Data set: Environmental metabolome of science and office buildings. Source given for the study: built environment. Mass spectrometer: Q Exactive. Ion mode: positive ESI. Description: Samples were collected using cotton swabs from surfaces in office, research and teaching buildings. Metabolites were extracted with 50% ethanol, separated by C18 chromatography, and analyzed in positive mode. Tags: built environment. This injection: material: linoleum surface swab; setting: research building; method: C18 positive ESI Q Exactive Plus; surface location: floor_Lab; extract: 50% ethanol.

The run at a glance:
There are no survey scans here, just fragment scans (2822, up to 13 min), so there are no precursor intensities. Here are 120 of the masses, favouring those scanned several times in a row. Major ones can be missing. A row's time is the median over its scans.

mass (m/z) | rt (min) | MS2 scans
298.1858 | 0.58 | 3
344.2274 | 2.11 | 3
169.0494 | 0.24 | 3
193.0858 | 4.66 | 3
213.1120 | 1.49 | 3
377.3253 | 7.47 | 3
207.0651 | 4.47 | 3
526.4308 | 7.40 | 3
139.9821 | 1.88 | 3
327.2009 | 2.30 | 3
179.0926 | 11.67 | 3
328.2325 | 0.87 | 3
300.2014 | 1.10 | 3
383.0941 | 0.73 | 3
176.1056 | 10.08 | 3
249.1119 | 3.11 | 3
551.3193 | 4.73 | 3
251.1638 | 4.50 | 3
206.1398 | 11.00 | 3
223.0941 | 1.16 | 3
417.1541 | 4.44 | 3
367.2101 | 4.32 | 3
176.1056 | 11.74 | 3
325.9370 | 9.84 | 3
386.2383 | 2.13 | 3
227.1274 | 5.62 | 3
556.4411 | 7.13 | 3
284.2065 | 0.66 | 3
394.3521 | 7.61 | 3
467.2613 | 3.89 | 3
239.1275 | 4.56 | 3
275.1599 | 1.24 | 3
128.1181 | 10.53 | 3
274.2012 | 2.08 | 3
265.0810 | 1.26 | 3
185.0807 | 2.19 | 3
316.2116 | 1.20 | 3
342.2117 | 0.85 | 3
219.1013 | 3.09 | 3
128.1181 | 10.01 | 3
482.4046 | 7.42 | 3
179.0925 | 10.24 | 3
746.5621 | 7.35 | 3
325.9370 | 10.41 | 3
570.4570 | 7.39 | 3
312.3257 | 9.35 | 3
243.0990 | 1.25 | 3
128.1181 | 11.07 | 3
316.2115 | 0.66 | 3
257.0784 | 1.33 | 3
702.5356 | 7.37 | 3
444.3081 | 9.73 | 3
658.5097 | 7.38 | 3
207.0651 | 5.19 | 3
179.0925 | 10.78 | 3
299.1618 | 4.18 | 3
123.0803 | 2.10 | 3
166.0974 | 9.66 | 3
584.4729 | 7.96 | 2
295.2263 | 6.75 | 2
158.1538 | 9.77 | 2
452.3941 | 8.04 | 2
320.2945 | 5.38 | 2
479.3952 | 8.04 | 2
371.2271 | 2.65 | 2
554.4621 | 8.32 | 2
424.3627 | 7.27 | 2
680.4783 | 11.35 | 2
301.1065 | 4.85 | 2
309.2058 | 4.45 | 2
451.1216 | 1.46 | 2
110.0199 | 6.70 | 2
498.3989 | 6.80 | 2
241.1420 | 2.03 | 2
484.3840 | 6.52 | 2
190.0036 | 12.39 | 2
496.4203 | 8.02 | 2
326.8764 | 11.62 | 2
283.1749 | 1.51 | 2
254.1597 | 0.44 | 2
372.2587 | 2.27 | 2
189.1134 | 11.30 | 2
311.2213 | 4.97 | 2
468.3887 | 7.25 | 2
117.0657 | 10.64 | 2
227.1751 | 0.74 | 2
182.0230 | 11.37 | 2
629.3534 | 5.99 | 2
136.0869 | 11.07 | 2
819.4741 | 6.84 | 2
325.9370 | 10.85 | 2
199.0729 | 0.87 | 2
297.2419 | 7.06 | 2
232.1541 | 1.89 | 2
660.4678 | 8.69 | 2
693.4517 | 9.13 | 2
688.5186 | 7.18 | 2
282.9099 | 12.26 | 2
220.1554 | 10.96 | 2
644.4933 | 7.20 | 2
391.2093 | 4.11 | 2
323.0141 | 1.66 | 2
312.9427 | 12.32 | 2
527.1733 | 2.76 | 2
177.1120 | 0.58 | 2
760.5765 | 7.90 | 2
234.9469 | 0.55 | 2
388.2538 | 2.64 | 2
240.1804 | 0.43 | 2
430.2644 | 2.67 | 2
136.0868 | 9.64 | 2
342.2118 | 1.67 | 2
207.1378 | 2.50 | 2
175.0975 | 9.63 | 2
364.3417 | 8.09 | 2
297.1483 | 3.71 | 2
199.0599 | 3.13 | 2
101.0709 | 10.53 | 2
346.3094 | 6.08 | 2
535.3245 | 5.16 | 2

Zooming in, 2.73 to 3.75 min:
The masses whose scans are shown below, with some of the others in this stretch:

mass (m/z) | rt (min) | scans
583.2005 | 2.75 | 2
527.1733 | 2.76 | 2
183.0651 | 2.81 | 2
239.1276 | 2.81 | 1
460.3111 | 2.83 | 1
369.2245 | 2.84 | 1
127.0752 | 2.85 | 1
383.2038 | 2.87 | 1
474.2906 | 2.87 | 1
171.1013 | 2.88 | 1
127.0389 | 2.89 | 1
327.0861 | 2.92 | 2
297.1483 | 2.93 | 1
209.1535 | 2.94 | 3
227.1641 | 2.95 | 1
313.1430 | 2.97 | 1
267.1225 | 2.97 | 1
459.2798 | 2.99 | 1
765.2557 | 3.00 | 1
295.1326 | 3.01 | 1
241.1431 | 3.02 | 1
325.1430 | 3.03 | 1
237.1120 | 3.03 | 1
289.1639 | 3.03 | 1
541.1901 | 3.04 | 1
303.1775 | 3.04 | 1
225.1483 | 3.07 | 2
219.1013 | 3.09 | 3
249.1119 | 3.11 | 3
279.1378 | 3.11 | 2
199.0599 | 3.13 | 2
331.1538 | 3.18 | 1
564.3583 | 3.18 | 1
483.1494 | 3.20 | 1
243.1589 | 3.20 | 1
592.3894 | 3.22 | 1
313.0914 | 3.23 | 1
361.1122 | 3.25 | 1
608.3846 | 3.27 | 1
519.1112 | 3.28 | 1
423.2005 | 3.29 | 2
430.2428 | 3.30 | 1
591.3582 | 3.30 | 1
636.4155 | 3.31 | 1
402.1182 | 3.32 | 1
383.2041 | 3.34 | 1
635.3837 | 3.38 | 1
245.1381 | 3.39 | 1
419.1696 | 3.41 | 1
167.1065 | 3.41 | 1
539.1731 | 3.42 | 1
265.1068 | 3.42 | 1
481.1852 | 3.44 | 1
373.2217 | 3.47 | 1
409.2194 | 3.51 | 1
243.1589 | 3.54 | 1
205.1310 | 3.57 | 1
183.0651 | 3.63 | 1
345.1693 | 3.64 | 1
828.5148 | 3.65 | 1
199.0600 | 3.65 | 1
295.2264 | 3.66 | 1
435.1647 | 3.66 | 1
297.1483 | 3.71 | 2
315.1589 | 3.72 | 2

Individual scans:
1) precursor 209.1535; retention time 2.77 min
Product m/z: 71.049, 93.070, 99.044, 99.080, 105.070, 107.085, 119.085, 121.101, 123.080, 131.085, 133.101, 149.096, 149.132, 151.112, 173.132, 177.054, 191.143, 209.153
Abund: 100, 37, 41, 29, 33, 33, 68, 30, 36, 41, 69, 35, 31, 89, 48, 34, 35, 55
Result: Ion formula C13H21O2+; adduct and structure open.
Assigned peaks: m/z 71.049 C4H7O+; m/z 93.070 C7H9+; m/z 99.044 C5H7O2+; m/z 99.080 C6H11O+; m/z 105.070 C8H9+; m/z 107.085 C8H11+; m/z 119.085 C9H11+ (loss of C4H10O2); m/z 121.101 C9H13+ (loss of C4H8O2); m/z 123.080 C8H11O+ (loss of C5H10O); m/z 131.085 C10H11+; m/z 133.101 C10H13+ (loss of C3H8O2); m/z 149.096 C10H13O+ (loss of C3H8O); m/z 149.132 C11H17+ (loss of C2H4O2); m/z 151.112 C10H15O+ (loss of C3H6O); m/z 173.132 C13H17+ (loss of 2 H2O); m/z 191.143 C13H19O+ (loss of H2O); m/z 209.153 C13H21O2+ precursor

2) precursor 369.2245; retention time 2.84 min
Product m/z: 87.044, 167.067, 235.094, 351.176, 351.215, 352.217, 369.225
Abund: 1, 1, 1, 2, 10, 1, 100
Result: Likely formula C18H34O6 ([M+Na]+, ion C18H34NaO6+).
Assigned peaks: m/z 87.044 C4H7O2+; m/z 167.067 C7H12NaO3+; m/z 351.215 C18H32NaO5+ (loss of H2O); m/z 369.225 C18H34NaO6+ precursor
Ranked candidates for C18H34O6 [M+Na]+: Phloionic acid, O=C(O)CCCCCCCC(O)C(O)CCCCCCCC(=O)O: 0.14; 13-(2,3-dihydroxycyclopentyl)-6,7-dihydroxytridecanoic acid, O=C(O)CCCCC(O)C(O)CCCCCCC1CCC(O)C1O: 0.03; other: 0.83

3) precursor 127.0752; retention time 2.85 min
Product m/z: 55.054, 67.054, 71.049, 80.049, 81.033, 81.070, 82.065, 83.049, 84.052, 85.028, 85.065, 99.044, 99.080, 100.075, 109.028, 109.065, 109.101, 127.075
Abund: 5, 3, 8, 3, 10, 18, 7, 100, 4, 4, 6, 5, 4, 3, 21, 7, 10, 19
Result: Ion formula C7H11O2+; adduct and structure open.
Assigned peaks: m/z 55.054 C4H7+ (loss of C3H4O2); m/z 71.049 C4H7O+ (loss of C3H4O); m/z 81.033 C5H5O+ (loss of C2H6O); m/z 81.070 C6H9+ (loss of CH2O2); m/z 83.049 C5H7O+ (loss of C2H4O); m/z 85.028 C4H5O2+ (loss of C3H6); m/z 85.065 C5H9O+ (loss of C2H2O); m/z 99.044 C5H7O2+ (loss of C2H4); m/z 109.065 C7H9O+ (loss of H2O); m/z 127.075 C7H11O2+ precursor
Ranked candidates for C7H10O2 [M+H]+: 5-methyl-3-oxohex-4-enal, CC(C)=CC(=O)CC=O: 0.08; ethenyl 3-methylbut-2-enoate, C=COC(=O)C=C(C)C: 0.08; other: 0.84

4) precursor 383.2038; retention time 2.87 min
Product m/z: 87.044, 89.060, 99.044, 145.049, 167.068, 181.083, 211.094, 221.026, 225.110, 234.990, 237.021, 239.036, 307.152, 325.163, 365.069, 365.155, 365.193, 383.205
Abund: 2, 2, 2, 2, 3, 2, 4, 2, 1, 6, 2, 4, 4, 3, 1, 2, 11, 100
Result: Likely formula C18H32O7 ([M+Na]+, ion C18H32NaO7+).
Assigned peaks: m/z 87.044 C4H7O2+; m/z 89.060 C4H9O2+; m/z 99.044 C5H7O2+; m/z 145.049 C6H9O4+; m/z 167.068 C7H12NaO3+; m/z 181.083 C8H14NaO3+; m/z 211.094 C9H16NaO4+; m/z 225.110 C10H18NaO4+; m/z 307.152 C15H24NaO5+ (loss of C3H8O2); m/z 325.163 C15H26NaO6+ (loss of C3H6O); m/z 365.193 C18H30NaO6+ (loss of H2O); m/z 383.205 C18H32NaO7+ precursor

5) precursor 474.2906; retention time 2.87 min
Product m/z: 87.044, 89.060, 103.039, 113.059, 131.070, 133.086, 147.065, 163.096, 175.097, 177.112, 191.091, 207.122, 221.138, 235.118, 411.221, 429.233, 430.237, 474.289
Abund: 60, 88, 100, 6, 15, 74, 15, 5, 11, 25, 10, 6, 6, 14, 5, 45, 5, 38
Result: Likely formula C20H40O11 ([M+NH4]+, ion C20H44NO11+).
Assigned peaks: m/z 87.044 C4H7O2+; m/z 89.060 C4H9O2+; m/z 103.039 C4H7O3+; m/z 113.059 C6H9O2+; m/z 131.070 C6H11O3+; m/z 133.086 C6H13O3+; m/z 147.065 C6H11O4+; m/z 163.096 C7H15O4+; m/z 175.097 C8H15O4+; m/z 177.112 C8H17O4+; m/z 191.091 C8H15O5+; m/z 207.122 C9H19O5+; m/z 221.138 C10H21O5+; m/z 235.118 C10H19O6+; m/z 411.221 C18H35O10+; m/z 429.233 C18H37O11+ (loss of C2H7N); m/z 474.289 C20H44NO11+ precursor
Ranked candidates for C20H40O11 [M+NH4]+: CCOC(=O)COCCOCCOCCOCCOCCOCCOCCOCCO (in silico): 0.19; other: 0.81

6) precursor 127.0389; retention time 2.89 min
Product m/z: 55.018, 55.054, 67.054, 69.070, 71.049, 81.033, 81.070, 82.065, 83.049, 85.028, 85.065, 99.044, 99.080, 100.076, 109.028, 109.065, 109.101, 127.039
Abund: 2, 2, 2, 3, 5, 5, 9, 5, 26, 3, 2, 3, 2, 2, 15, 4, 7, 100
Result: Ion formula C6H7O3+; adduct and structure open.
Assigned peaks: m/z 55.018 C3H3O+ (loss of C3H4O2); m/z 55.054 C4H7+ (loss of C2O3); m/z 71.049 C4H7O+ (loss of C2O2); m/z 81.033 C5H5O+ (loss of CH2O2); m/z 83.049 C5H7O+ (loss of CO2); m/z 85.028 C4H5O2+ (loss of C2H2O); m/z 99.044 C5H7O2+ (loss of CO); m/z 109.028 C6H5O2+ (loss of H2O); m/z 127.039 C6H7O3+ precursor

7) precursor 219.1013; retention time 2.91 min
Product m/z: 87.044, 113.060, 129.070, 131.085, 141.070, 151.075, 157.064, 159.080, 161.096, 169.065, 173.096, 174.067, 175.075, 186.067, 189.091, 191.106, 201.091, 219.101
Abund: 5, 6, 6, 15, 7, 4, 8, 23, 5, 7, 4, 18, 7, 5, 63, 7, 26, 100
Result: Ion formula C13H15O3+; adduct and structure open.
Assigned peaks: m/z 87.044 C4H7O2+; m/z 113.060 C6H9O2+; m/z 129.070 C10H9+ (loss of C3H6O3); m/z 131.085 C10H11+ (loss of C3H4O3); m/z 141.070 C11H9+ (loss of C2H6O3); m/z 151.075 C9H11O2+ (loss of C4H4O); m/z 157.064 C11H9O+ (loss of C2H6O2); m/z 159.080 C11H11O+ (loss of C2H4O2); m/z 161.096 C11H13O+ (loss of C2H2O2); m/z 169.065 C12H9O+; m/z 173.096 C12H13O+ (loss of CH2O2); m/z 174.067 C11H10O2+•; m/z 175.075 C11H11O2+ (loss of C2H4O); m/z 189.091 C12H13O2+ (loss of CH2O); m/z 191.106 C12H15O2+ (loss of CO); m/z 201.091 C13H13O2+ (loss of H2O); m/z 219.101 C13H15O3+ precursor

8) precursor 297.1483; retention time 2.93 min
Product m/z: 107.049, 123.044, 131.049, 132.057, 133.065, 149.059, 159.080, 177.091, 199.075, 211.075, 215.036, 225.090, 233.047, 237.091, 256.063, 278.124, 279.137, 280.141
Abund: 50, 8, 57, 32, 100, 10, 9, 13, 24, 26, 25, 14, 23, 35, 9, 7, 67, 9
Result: Ion formula C19H21O3+; adduct and structure open.
Assigned peaks: m/z 107.049 C7H7O+; m/z 123.044 C7H7O2+; m/z 131.049 C9H7O+; m/z 132.057 C9H8O+•; m/z 133.065 C9H9O+; m/z 149.059 C9H9O2+; m/z 159.080 C11H11O+; m/z 177.091 C11H13O2+; m/z 199.075 C13H11O2+ (loss of C6H10O); m/z 211.075 C14H11O2+ (loss of C5H10O); m/z 225.090 C15H13O2+ (loss of C4H8O); m/z 237.091 C16H13O2+ (loss of C3H8O); m/z 279.137 C19H19O2+ (loss of H2O)

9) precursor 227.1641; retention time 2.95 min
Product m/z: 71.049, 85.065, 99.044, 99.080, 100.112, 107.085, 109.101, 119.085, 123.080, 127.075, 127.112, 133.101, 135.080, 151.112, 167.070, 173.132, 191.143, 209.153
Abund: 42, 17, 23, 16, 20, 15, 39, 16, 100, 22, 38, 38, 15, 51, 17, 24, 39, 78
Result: Likely formula C13H22O3 ([M+H]+, ion C13H23O3+).
Assigned peaks: m/z 71.049 C4H7O+; m/z 85.065 C5H9O+; m/z 99.044 C5H7O2+; m/z 99.080 C6H11O+; m/z 107.085 C8H11+; m/z 109.101 C8H13+; m/z 119.085 C9H11+; m/z 123.080 C8H11O+; m/z 127.075 C7H11O2+; m/z 127.112 C8H15O+; m/z 133.101 C10H13+; m/z 151.112 C10H15O+ (loss of C3H8O2); m/z 173.132 C13H17+ (loss of 3 H2O); m/z 191.143 C13H19O+ (loss of 2 H2O); m/z 209.153 C13H21O2+ (loss of H2O)

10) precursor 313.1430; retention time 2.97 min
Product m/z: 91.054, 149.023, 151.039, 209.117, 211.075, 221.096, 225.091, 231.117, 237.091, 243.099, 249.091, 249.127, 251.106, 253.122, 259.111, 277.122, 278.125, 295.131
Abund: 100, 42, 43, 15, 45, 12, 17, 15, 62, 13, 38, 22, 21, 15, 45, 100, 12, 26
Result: Ion formula C19H21O4+; adduct and structure open.
Assigned peaks: m/z 91.054 C7H7+; m/z 149.023 C8H5O3+; m/z 151.039 C8H7O3+; m/z 209.117 C12H17O3+; m/z 211.075 C14H11O2+; m/z 221.096 C16H13O+ (loss of C3H8O3); m/z 225.091 C15H13O2+ (loss of C4H8O2); m/z 231.117 C18H15+; m/z 237.091 C16H13O2+ (loss of C3H8O2); m/z 249.091 C17H13O2+; m/z 249.127 C18H17O+ (loss of CH2O2 + H2O); m/z 251.106 C17H15O2+ (loss of C2H6O2); m/z 253.122 C17H17O2+ (loss of C2H4O2); m/z 259.111 C19H15O+ (loss of 3 H2O); m/z 277.122 C19H17O2+ (loss of 2 H2O)

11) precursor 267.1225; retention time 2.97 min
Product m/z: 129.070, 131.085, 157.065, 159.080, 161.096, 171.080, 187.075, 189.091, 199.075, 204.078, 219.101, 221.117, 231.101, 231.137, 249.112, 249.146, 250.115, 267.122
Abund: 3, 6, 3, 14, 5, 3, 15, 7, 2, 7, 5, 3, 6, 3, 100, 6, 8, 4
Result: Likely formula C14H18O5 ([M+H]+, ion C14H19O5+).
Assigned peaks: m/z 131.085 C10H11+; m/z 159.080 C11H11O+; m/z 161.096 C11H13O+; m/z 187.075 C12H11O2+; m/z 189.091 C12H13O2+ (loss of C2H6O3); m/z 219.101 C13H15O3+ (loss of CH4O2); m/z 231.101 C14H15O3+ (loss of 2 H2O); m/z 249.112 C14H17O4+ (loss of H2O); m/z 267.122 C14H19O5+ precursor

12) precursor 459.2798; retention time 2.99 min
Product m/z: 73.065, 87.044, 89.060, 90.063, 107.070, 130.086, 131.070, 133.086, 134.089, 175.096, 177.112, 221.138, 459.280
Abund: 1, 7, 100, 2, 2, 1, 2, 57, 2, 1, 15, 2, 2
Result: [M+H]+ of C20H42O11. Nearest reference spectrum decaethylene glycol, OCCOCCOCCOCCOCCOCCOCCOCCOCCOCCO; the fit is partial, so an isomer is as likely.
Assigned peaks: m/z 87.044 C4H7O2+; m/z 89.060 C4H9O2+; m/z 107.070 C4H11O3+; m/z 131.070 C6H11O3+; m/z 133.086 C6H13O3+; m/z 175.096 C8H15O4+; m/z 177.112 C8H17O4+; m/z 221.138 C10H21O5+; m/z 459.280 C20H43O11+ precursor

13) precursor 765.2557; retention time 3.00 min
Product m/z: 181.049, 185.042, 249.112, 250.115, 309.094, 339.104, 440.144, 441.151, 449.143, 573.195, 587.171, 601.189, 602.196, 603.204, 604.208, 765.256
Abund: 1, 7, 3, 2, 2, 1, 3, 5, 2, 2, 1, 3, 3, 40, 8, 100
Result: [M+Na]+, C34H46O18, O(C)c1cc(C2OCC3C(c4cc(OC)c(OC5OC(CO)C(O)C(O)C5O)c(OC)c4)OCC23)cc(OC)c1OC1OC(CO)C(O)C(O)C1O, Eleutheroside E [level 2] Isomers are not excluded.
Assigned peaks: m/z 185.042 C6H10NaO5+; m/z 441.151 C22H26NaO8+; m/z 601.189 C28H34NaO13+; m/z 603.204 C28H36NaO13+; m/z 765.256 C34H46NaO18+ precursor

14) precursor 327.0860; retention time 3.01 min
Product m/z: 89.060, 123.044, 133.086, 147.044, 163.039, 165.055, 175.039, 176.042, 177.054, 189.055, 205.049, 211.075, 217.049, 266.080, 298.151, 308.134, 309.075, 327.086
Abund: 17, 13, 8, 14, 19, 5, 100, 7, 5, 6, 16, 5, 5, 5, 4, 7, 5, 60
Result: Ion formula C18H15O6+; adduct and structure open. Class: Flavonoids.
Assigned peaks: m/z 123.044 C7H7O2+; m/z 147.044 C9H7O2+; m/z 163.039 C9H7O3+; m/z 165.055 C9H9O3+; m/z 175.039 C10H7O3+; m/z 177.054 C10H9O3+; m/z 189.055 C11H9O3+; m/z 205.049 C11H9O4+; m/z 211.075 C14H11O2+; m/z 217.049 C12H9O4+; m/z 309.075 C18H13O5+ (loss of H2O); m/z 327.086 C18H15O6+ precursor

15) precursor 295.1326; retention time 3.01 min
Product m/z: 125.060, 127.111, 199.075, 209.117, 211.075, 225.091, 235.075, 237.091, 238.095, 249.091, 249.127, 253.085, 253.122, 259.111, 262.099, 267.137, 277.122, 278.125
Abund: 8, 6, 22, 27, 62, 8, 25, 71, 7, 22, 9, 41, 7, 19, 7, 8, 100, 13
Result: Ion formula C19H19O3+; adduct and structure open.
Assigned peaks: m/z 125.060 C7H9O2+; m/z 199.075 C13H11O2+ (loss of C6H8O); m/z 211.075 C14H11O2+ (loss of C5H8O); m/z 225.091 C15H13O2+ (loss of C4H6O); m/z 235.075 C16H11O2+ (loss of C3H8O); m/z 237.091 C16H13O2+ (loss of C3H6O); m/z 249.091 C17H13O2+ (loss of C2H6O); m/z 249.127 C18H17O+ (loss of CH2O2); m/z 253.085 C16H13O3+ (loss of C3H6); m/z 253.122 C17H17O2+ (loss of C2H2O); m/z 259.111 C19H15O+ (loss of 2 H2O); m/z 267.137 C18H19O2+ (loss of CO); m/z 277.122 C19H17O2+ (loss of H2O)

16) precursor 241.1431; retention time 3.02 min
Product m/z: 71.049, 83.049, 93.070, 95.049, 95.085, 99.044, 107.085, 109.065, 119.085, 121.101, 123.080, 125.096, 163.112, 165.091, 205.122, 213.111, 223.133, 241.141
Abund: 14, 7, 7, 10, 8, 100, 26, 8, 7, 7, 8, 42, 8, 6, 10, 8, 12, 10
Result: Likely formula C13H20O4 ([M+H]+, ion C13H21O4+).
Assigned peaks: m/z 71.049 C4H7O+; m/z 83.049 C5H7O+; m/z 93.070 C7H9+; m/z 95.049 C6H7O+; m/z 95.085 C7H11+; m/z 99.044 C5H7O2+; m/z 107.085 C8H11+; m/z 109.065 C7H9O+; m/z 119.085 C9H11+; m/z 121.101 C9H13+; m/z 123.080 C8H11O+; m/z 125.096 C8H13O+; m/z 163.112 C11H15O+ (loss of C2H6O3); m/z 165.091 C10H13O2+ (loss of C3H8O2); m/z 205.122 C13H17O2+ (loss of 2 H2O); m/z 213.111 C11H17O4+ (loss of C2H4); m/z 223.133 C13H19O3+ (loss of H2O); m/z 241.141 C13H21O4+ precursor
Ranked candidates for C13H20O4 [M+H]+: 6,6-dimethylundecane-2,5,7,10-tetrone, CC(=O)CCC(=O)C(C)(C)C(=O)CCC(C)=O (in silico): 0.13; tridecane-2,5,9,12-tetrone, CC(=O)CCC(=O)CCCC(=O)CCC(C)=O: 0.08; CC12CCC3(OO1)C(C)(C)CCC(=O)C3(C)O2: 0.03; other: 0.76

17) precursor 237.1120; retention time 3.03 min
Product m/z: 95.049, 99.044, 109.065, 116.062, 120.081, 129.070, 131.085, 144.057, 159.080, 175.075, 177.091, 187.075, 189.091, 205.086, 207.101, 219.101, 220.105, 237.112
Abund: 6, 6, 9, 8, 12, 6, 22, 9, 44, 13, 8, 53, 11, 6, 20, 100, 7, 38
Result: Formula C13H16O4 ([M+H]+), rings plus double bonds: 6. No structure assigned.
Assigned peaks: m/z 95.049 C6H7O+; m/z 99.044 C5H7O2+; m/z 109.065 C7H9O+; m/z 129.070 C10H9+; m/z 131.085 C10H11+; m/z 159.080 C11H11O+ (loss of C2H6O3); m/z 175.075 C11H11O2+ (loss of C2H6O2); m/z 177.091 C11H13O2+ (loss of C2H4O2); m/z 187.075 C12H11O2+; m/z 189.091 C12H13O2+ (loss of CH4O2); m/z 205.086 C12H13O3+ (loss of CH4O); m/z 207.101 C12H15O3+ (loss of CH2O); m/z 219.101 C13H15O3+ (loss of H2O); m/z 237.112 C13H17O4+ precursor

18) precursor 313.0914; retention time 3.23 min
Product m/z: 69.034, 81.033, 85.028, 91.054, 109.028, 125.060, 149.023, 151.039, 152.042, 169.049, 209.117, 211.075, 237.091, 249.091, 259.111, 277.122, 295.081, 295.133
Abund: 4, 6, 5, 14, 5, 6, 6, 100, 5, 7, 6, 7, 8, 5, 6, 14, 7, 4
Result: Tentative composition C14H17O8+.
Assigned peaks: m/z 81.033 C5H5O+; m/z 85.028 C4H5O2+; m/z 91.054 C7H7+; m/z 109.028 C6H5O2+; m/z 125.060 C7H9O2+; m/z 149.023 C8H5O3+; m/z 151.039 C8H7O3+; m/z 169.049 C8H9O4+; m/z 295.081 C14H15O7+ (loss of H2O)

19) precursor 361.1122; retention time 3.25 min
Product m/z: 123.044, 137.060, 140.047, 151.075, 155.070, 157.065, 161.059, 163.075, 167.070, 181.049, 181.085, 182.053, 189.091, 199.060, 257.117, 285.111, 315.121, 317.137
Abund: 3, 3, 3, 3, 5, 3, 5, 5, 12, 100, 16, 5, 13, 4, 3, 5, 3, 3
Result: Likely formula C15H20O10 ([M+H]+, ion C15H21O10+).
Assigned peaks: m/z 155.070 C8H11O3+; m/z 161.059 C10H9O2+; m/z 163.075 C10H11O2+; m/z 167.070 C9H11O3+; m/z 181.049 C9H9O4+; m/z 181.085 C10H13O3+; m/z 189.091 C12H13O2+; m/z 199.060 C9H11O5+
Ranked candidates for C15H20O10 [M+H]+: COc1cc(C(=O)OCC2OC(O)C(O)C(O)C2O)cc(OC)c1O: 0.29; Benzoic acid + 1O, 2MeO, O-Hex, COc1cc(C(=O)OC2OC(CO)C(O)C(O)C2O)cc(OC)c1O: 0.03; syringoylglucose, COc1cc(C(=O)C(=O)C(O)C(O)C(O)C(O)CO)cc(OC)c1O: 0.03; other: 0.65

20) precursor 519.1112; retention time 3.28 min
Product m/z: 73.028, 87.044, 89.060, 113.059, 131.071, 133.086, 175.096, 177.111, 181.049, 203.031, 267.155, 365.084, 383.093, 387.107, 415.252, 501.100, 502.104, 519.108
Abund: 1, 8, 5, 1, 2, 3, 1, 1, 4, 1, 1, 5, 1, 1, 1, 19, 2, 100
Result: Likely formula C22H24O13 ([M+Na]+, ion C22H24NaO13+).
Assigned peaks: m/z 87.044 C4H7O2+; m/z 89.060 C4H9O2+; m/z 113.059 C6H9O2+; m/z 131.071 C6H11O3+; m/z 133.086 C6H13O3+; m/z 175.096 C8H15O4+; m/z 177.111 C8H17O4+; m/z 181.049 C9H9O4+; m/z 203.031 C9H8NaO4+; m/z 365.084 C15H18NaO9+; m/z 387.107 C20H19O8+; m/z 501.100 C22H22NaO12+ (loss of H2O); m/z 519.108 C22H24NaO13+ precursor
Ranked candidates for C22H24O13 [M+Na]+: COc1cc(C(=O)OCC2OC(Oc3ccc(O)c(C(=O)O)c3)C(O)C(O)C2O)cc(OC)c1O: 0.43; COc1cc(C(=O)OCC2OC(Oc3cc(C(=O)O)ccc3O)C(O)C(O)C2O)cc(OC)c1O: 0.05; other: 0.52

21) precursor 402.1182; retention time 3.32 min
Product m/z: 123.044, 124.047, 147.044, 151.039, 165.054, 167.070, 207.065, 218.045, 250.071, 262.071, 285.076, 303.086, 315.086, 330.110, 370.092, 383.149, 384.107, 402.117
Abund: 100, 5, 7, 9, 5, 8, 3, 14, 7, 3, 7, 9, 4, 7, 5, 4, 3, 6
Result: Tentative composition C20H20NO8+.
Assigned peaks: m/z 123.044 C7H7O2+; m/z 147.044 C9H7O2+; m/z 151.039 C8H7O3+; m/z 165.054 C9H9O3+; m/z 167.070 C9H11O3+; m/z 218.045 C11H8NO4+; m/z 250.071 C12H12NO5+; m/z 285.076 C16H13O5+; m/z 303.086 C16H15O6+ (loss of C4H5NO2); m/z 370.092 C19H16NO7+ (loss of CH4O); m/z 402.117 C20H20NO8+ precursor

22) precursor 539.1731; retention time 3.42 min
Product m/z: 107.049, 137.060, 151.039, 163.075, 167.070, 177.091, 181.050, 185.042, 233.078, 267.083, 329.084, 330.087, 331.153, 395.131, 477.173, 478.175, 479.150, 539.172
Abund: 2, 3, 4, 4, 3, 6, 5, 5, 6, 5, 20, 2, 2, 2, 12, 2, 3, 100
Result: Likely formula C23H32O13 ([M+Na]+, ion C23H32NaO13+). Class: Saccharolipids.
Assigned peaks: m/z 107.049 C7H7O+; m/z 137.060 C8H9O2+; m/z 151.039 C8H7O3+; m/z 163.075 C10H11O2+; m/z 167.070 C9H11O3+; m/z 177.091 C11H13O2+; m/z 181.050 C9H9O4+; m/z 185.042 C6H10NaO5+; m/z 233.078 C11H14NaO4+; m/z 267.083 C11H16NaO6+; m/z 329.084 C12H18NaO9+; m/z 331.153 C19H23O5+; m/z 395.131 C17H24NaO9+; m/z 477.173 C22H30NaO10+ (loss of CH2O3); m/z 479.150 C21H28NaO11+ (loss of C2H4O2); m/z 539.172 C23H32NaO13+ precursor
Ranked candidates for C23H32O13 [M+Na]+: COc1cc(C=CCO)cc(OC)c1OC1OC(COC(=O)CC(C)(O)CC(=O)O)C(O)C(O)C1O: 0.44; COC(=O)CCc1ccc(OC)cc1OC1OC(COC(=O)CC(C)(O)CC(=O)O)C(O)C(O)C1O: 0.05; other: 0.51

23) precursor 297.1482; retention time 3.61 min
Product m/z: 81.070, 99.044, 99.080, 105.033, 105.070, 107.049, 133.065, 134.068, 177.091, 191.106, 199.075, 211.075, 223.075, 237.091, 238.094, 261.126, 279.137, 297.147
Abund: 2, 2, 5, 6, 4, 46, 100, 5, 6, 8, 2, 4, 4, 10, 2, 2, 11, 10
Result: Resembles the [M+H-H2O]+ spectrum of Enterolactone (O=C1OCC(Cc2cccc(O)c2)C1Cc1cccc(O)c1, m/z 281.1172); the precursor differs by +CH4. Ion formula C19H21O3+. The link is tentative.
Assigned peaks: m/z 81.070 C6H9+; m/z 105.070 C8H9+; m/z 107.049 C7H7O+; m/z 133.065 C9H9O+; m/z 261.126 C19H17O+ (loss of 2 H2O); m/z 279.137 C19H19O2+ (loss of H2O); m/z 297.147 C19H21O3+ precursor

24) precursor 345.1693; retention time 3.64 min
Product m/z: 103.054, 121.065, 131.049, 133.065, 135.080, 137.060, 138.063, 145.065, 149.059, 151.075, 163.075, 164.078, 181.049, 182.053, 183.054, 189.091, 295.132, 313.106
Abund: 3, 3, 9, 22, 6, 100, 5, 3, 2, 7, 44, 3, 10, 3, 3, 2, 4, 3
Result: Likely formula C20H24O5 ([M+H]+, ion C20H25O5+).
Assigned peaks: m/z 131.049 C9H7O+; m/z 133.065 C9H9O+; m/z 135.080 C9H11O+; m/z 137.060 C8H9O2+; m/z 151.075 C9H11O2+; m/z 163.075 C10H11O2+; m/z 181.049 C9H9O4+; m/z 295.132 C19H19O3+
Ranked candidates: Secoisolariciresinol, COc1cc(CC(CO)C(CO)Cc2ccc(O)c(OC)c2)ccc1O as [M+H-H2O]+: 0.12; 3,4-Divanillyltetrahydrofuran, COc1cc(CC2COCC2Cc2ccc(O)c(OC)c2)ccc1O as [M+H]+: 0.03; other: 0.85

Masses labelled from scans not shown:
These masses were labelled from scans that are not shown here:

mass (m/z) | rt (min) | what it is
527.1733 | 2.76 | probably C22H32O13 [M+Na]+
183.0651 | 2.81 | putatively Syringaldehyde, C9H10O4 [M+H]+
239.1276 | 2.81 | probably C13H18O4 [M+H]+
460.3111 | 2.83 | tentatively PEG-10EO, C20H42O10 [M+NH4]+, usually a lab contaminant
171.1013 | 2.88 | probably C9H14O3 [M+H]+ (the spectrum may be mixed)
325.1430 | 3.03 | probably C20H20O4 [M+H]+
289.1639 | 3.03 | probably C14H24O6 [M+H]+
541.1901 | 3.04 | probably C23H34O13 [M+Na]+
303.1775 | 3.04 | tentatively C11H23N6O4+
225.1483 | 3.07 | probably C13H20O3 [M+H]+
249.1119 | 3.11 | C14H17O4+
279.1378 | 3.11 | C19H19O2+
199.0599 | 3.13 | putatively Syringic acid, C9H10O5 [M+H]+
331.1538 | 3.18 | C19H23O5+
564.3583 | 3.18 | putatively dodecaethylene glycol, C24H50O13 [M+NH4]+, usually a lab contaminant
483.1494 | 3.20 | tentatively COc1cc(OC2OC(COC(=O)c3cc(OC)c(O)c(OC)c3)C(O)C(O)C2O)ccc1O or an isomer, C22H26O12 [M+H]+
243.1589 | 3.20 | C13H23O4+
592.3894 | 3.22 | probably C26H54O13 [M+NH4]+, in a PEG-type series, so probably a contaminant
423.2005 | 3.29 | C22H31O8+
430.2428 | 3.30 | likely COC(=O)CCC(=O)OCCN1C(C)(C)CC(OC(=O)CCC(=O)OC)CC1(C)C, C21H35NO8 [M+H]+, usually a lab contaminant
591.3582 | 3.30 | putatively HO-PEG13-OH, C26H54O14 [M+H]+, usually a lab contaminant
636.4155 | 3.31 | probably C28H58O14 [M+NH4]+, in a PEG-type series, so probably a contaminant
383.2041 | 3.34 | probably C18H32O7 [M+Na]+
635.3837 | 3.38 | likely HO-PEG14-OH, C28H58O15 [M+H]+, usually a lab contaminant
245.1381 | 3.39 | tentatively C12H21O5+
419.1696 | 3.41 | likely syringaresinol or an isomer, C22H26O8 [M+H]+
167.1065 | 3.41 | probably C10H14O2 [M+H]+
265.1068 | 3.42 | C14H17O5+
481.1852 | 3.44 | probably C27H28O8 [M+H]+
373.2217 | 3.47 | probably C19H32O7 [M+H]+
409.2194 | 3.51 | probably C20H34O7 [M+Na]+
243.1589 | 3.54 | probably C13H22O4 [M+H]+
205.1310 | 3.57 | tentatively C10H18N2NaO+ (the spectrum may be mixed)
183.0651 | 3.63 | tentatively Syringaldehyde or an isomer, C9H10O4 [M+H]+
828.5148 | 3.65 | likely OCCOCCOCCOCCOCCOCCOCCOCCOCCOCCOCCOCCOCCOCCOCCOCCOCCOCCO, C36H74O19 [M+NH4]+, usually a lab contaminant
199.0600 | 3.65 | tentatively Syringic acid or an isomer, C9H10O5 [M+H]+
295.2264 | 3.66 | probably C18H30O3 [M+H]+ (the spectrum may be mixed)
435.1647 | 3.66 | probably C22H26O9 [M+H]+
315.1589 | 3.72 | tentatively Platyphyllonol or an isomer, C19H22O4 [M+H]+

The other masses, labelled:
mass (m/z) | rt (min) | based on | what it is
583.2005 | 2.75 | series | probably a PEG-type polymer or detergent, in a series 44.026 Da apart in neutral mass
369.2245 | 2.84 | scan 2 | probably C18H34O6 [M+Na]+
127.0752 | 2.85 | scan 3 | C7H11O2+
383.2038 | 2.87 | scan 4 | probably C18H32O7 [M+Na]+
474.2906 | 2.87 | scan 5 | probably C20H40O11 [M+NH4]+
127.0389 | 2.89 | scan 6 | C6H7O3+
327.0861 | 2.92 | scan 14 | C18H15O6+
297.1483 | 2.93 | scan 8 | C19H21O3+
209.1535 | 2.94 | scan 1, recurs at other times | C13H21O2+ (perhaps background, or a peak's tail)
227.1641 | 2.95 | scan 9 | probably C13H22O3 [M+H]+
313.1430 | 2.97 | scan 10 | C19H21O4+
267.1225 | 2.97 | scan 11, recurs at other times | probably C14H18O5 [M+H]+ (perhaps background, or a peak's tail)
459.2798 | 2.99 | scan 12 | tentatively decaethylene glycol or an isomer, C20H42O11 [M+H]+, usually a lab contaminant
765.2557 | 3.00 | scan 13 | putatively Eleutheroside E or an isomer, C34H46O18 [M+Na]+
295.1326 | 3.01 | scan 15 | C19H19O3+
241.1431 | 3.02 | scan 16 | probably C13H20O4 [M+H]+
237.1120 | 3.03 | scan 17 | probably C13H16O4 [M+H]+
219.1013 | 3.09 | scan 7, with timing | probably [M+H-H2O]+ of the molecule that gives 237.1120 (C13H16O4)
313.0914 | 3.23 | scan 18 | tentatively C14H17O8+
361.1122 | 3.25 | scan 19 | probably C15H20O10 [M+H]+
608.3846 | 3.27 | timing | probably [M+NH4]+ of the molecule that gives 591.3582 (putatively HO-PEG13-OH), usually a lab contaminant
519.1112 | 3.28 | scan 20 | probably C22H24O13 [M+Na]+
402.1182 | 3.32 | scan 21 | tentatively C20H20NO8+
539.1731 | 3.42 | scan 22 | probably C23H32O13 [M+Na]+
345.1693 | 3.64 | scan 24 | probably C20H24O5 [M+H]+
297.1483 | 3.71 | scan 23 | C19H21O3+

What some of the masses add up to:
- At 3.03 min, 2 masses probably come from one molecule, C13H16O4: 237.1120 [M+H]+ and 219.1013 [M+H-H2O]+.
- At 3.30 min, 2 masses probably come from one molecule, putatively HO-PEG13-OH (C26H54O14), usually a lab contaminant: 591.3582 [M+H]+ and 608.3846 [M+NH4]+.